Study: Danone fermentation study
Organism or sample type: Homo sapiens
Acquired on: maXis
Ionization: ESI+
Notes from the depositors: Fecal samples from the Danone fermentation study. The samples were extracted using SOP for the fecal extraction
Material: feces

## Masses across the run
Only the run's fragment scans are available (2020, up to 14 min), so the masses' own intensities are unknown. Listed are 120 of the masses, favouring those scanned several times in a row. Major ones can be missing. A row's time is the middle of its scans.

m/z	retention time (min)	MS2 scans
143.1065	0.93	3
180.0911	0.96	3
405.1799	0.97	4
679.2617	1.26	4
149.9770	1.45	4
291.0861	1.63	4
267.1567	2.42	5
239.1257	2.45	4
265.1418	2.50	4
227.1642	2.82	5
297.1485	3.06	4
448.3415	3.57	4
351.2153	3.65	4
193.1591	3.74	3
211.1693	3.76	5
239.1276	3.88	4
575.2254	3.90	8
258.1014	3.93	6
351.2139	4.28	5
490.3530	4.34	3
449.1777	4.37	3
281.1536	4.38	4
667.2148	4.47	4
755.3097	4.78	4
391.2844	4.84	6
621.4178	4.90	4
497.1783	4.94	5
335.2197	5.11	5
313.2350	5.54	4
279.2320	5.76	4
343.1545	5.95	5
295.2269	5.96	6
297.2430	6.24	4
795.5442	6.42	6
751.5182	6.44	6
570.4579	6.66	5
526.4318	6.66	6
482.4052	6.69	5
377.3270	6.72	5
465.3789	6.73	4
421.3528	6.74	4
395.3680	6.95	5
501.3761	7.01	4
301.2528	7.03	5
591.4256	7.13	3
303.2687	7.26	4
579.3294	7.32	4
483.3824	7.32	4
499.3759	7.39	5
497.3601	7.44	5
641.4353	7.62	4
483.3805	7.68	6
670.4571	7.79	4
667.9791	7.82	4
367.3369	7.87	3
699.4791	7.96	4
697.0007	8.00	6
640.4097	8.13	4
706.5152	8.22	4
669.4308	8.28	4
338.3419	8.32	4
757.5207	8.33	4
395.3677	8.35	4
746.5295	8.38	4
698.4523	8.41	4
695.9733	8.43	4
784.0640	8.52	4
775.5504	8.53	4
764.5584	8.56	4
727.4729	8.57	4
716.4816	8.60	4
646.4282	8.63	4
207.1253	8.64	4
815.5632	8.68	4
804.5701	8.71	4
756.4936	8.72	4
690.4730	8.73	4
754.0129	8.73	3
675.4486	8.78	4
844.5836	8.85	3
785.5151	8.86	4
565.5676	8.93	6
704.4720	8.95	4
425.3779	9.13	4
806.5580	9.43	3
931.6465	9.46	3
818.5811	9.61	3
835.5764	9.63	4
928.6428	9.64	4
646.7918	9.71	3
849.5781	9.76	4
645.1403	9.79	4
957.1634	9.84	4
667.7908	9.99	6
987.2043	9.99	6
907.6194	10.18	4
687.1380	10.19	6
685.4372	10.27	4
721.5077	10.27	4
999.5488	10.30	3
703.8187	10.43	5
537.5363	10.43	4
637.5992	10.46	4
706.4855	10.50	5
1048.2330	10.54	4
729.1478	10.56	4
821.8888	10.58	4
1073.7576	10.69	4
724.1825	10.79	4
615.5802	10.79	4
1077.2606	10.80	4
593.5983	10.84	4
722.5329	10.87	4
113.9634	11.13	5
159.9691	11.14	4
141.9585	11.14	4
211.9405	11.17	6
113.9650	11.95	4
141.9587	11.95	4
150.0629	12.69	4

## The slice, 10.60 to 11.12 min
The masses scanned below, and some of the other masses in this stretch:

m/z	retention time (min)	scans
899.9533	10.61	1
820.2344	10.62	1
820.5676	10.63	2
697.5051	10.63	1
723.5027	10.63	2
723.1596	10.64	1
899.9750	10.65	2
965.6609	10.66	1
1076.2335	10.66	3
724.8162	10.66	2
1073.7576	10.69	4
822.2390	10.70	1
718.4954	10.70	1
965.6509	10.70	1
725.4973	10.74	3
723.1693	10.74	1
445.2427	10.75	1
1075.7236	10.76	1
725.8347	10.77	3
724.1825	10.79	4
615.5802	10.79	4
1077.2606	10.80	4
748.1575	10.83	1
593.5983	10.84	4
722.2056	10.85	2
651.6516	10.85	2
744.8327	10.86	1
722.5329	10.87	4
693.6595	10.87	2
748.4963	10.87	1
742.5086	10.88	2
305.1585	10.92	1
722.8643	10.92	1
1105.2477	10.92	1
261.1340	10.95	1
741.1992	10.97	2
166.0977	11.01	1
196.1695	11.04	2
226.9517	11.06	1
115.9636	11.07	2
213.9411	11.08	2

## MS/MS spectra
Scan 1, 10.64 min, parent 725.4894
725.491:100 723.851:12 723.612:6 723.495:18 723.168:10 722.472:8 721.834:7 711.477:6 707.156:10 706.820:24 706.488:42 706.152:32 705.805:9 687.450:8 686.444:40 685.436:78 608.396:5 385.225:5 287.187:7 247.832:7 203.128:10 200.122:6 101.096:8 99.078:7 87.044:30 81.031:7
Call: Small ions: 101.096 C6H13O+, 87.044 C4H7O2+. No formula scored well. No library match.

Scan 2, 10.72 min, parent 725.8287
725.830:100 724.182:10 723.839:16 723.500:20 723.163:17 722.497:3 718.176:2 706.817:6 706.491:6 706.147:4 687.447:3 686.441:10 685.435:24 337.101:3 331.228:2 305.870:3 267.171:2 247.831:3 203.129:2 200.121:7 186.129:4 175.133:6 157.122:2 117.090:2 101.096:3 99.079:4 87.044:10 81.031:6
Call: Small ions: 101.096 C6H13O+, 87.044 C4H7O2+. No formula scored well. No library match.

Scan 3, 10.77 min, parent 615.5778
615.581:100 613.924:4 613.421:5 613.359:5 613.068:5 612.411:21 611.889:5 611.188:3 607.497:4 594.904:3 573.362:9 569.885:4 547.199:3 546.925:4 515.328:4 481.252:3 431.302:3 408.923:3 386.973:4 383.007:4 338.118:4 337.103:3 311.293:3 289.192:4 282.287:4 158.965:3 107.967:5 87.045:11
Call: Best ion formula, uncertain: C38H76N2NaO2+. This ion alone may not settle the call.

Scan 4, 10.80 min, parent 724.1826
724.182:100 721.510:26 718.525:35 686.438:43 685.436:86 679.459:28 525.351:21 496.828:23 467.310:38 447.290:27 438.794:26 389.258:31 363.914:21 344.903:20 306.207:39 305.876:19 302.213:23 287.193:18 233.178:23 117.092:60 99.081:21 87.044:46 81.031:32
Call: Small ions: 99.081 C6H11O+, 87.044 C4H7O2+. No formula scored well. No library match.

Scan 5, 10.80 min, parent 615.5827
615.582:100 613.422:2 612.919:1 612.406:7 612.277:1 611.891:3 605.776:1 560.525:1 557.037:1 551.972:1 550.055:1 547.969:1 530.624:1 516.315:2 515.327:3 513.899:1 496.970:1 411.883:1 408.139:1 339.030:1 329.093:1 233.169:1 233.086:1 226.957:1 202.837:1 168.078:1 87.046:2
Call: Best ion formula, uncertain: C38H76N2NaO2+. This ion alone may not settle the call.

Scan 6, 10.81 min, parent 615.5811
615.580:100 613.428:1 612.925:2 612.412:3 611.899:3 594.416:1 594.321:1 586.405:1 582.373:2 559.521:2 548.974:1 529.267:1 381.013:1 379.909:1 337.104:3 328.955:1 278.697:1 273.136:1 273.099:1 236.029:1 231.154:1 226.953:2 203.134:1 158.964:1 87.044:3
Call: Best ion formula, uncertain: C38H76N2NaO2+. This ion alone may not settle the call.

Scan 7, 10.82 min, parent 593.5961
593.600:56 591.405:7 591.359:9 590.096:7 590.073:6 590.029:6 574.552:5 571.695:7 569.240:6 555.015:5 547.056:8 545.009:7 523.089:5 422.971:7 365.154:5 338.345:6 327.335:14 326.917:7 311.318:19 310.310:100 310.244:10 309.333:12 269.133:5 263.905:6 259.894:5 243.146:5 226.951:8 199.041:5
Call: Ion C38H77N2O2+, likely [M+H]+ of C38H76N2O2; structure open.
Assigned peaks:
593.600: C38H77N2O2+ precursor
327.335: C20H43N2O+
310.310: C20H40NO+
Chance of each structure for C38H76N2O2 [M+H]+:
0.43 CCCCCCCCCCCCCCCCCC(=O)NCCNC(=O)CCCCCCCCCCCCCCCCC
0.11 CC(C)CCCCCCCCCCCCCCC(=O)NCCNC(=O)CCCCCCCCCCCCCCC(C)C
0.46 other

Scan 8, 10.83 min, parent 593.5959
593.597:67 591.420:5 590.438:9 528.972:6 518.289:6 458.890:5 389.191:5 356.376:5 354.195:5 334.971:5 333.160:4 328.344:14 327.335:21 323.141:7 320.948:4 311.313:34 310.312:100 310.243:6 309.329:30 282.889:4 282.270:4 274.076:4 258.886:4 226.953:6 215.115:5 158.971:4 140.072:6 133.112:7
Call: Composition C38H77N2O2+; not identified further. This scan alone may not settle the call.

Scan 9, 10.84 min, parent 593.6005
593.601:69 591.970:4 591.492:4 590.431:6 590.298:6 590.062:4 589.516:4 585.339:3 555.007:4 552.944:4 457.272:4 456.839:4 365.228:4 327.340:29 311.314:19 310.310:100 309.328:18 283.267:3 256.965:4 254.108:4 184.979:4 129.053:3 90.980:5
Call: [M+H]+ of C38H76N2O2; a weak lead is CCCCCCCCCCCCCCCCCC(=O)NCCNC(=O)CCCCCCCCCCCCCCCCC or something close to it. This scan alone may not settle the call.
Assigned peaks:
593.601: C38H77N2O2+ precursor
310.310: C20H40NO+

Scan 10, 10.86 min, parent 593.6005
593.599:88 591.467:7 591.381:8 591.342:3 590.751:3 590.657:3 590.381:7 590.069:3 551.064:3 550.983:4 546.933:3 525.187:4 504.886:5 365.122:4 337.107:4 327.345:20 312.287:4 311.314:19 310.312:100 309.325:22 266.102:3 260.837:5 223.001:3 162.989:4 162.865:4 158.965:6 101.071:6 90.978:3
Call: Composition C38H77N2O2+; not identified further. This scan alone may not settle the call.

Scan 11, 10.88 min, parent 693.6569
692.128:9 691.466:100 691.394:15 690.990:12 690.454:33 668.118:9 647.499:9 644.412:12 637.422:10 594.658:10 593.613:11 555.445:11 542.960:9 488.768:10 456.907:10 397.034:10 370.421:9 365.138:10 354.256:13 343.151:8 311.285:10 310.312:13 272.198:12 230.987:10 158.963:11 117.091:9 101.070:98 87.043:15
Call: Small ions: 117.091 C6H13O2+, 101.070 C4H9N2O+, 87.043 C4H7O2+. No formula scored well. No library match.

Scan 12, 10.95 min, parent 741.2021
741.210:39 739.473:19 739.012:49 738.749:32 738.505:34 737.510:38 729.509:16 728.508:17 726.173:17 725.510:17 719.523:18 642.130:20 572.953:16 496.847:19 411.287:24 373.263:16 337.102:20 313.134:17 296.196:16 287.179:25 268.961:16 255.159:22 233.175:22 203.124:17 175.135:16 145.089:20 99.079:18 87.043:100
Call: Best ion formula, uncertain: C36H37O17+. Much of the strong signal is not assigned to this ion.

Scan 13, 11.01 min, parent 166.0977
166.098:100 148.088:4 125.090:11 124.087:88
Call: Ion C8H12N3O+, likely [M+H]+ of C8H11N3O; structure open. This scan alone may not settle the call.
Assigned peaks:
166.098: C8H12N3O+ precursor
124.087: C6H10N3+ (C2H2O lost)

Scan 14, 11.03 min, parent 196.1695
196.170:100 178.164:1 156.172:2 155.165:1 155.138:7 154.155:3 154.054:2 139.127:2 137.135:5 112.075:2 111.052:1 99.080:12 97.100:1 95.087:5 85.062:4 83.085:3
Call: Composition C12H22NO+; not identified further. This scan alone may not settle the call.

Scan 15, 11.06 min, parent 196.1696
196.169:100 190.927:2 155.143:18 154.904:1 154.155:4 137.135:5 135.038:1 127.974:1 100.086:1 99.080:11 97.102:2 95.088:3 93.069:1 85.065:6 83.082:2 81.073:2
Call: Composition C12H22NO+; not identified further. This scan alone may not settle the call.
Assigned peaks:
196.169: C12H22NO+ precursor
155.143: C10H19O+ (C2H3N lost)
99.080: C6H11O+ (C6H11N lost)
85.065: C5H9O+ (C7H13N lost)

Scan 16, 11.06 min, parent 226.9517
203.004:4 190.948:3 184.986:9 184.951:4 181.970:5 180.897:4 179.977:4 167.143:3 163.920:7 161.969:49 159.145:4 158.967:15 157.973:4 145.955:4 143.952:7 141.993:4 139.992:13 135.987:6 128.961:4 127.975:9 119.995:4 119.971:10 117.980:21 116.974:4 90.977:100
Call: Likely salt cluster ion.

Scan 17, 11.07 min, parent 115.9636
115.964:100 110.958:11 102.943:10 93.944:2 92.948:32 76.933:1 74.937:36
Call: Likely inorganic or metal-containing ion.

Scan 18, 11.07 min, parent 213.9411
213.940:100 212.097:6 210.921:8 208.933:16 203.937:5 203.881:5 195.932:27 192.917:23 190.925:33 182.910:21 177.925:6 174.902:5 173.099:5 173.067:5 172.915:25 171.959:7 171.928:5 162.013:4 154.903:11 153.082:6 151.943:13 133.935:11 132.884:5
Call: Likely inorganic or metal-containing ion.

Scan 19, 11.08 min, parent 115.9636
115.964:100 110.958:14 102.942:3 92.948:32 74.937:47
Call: Likely inorganic or metal-containing ion.

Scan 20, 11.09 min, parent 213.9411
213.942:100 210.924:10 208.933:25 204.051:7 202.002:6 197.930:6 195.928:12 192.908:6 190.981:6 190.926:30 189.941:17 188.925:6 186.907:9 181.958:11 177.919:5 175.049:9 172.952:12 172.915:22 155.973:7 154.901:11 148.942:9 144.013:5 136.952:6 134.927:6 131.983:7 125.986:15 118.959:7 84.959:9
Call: Likely inorganic or metal-containing ion.

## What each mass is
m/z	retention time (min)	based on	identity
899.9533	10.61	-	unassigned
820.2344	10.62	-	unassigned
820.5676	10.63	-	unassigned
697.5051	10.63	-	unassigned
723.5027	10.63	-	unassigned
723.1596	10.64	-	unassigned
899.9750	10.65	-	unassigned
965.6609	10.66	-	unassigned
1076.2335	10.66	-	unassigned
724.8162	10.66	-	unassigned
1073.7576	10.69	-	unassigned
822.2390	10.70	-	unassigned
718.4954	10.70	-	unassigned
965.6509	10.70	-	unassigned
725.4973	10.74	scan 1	unassigned
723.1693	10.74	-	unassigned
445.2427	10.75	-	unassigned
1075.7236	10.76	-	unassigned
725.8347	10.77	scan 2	unassigned
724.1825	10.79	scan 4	unassigned
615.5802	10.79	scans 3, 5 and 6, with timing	probably [M+Na]+ of the molecule that gives 593.5983 (C38H76N2O2), usually a lab contaminant
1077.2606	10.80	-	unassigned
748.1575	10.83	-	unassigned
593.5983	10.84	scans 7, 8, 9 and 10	tentatively CCCCCCCCCCCCCCCCCC(=O)NCCNC(=O)CCCCCCCCCCCCCCCCC or an isomer, C38H76N2O2 [M+H]+, usually a lab contaminant
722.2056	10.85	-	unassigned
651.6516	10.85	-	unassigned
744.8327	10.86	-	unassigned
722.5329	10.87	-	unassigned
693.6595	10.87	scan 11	unassigned
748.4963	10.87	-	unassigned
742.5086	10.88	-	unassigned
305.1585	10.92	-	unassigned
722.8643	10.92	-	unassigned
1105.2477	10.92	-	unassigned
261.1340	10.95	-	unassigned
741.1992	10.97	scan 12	tentatively C36H37O17+ (the spectrum may be mixed)
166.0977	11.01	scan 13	probably C8H11N3O [M+H]+
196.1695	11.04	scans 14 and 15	probably C12H22NO+
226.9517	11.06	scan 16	probably a salt cluster ion
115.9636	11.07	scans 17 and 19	probably an inorganic or metal-containing ion
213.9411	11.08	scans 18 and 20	probably an inorganic or metal-containing ion

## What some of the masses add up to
- At 10.84 min, 2 masses probably come from one molecule, tentatively CCCCCCCCCCCCCCCCCC(=O)NCCNC(=O)CCCCCCCCCCCCCCCCC or an isomer (C38H76N2O2), usually a lab contaminant: 593.5983 [M+H]+ and 615.5802 [M+Na]+.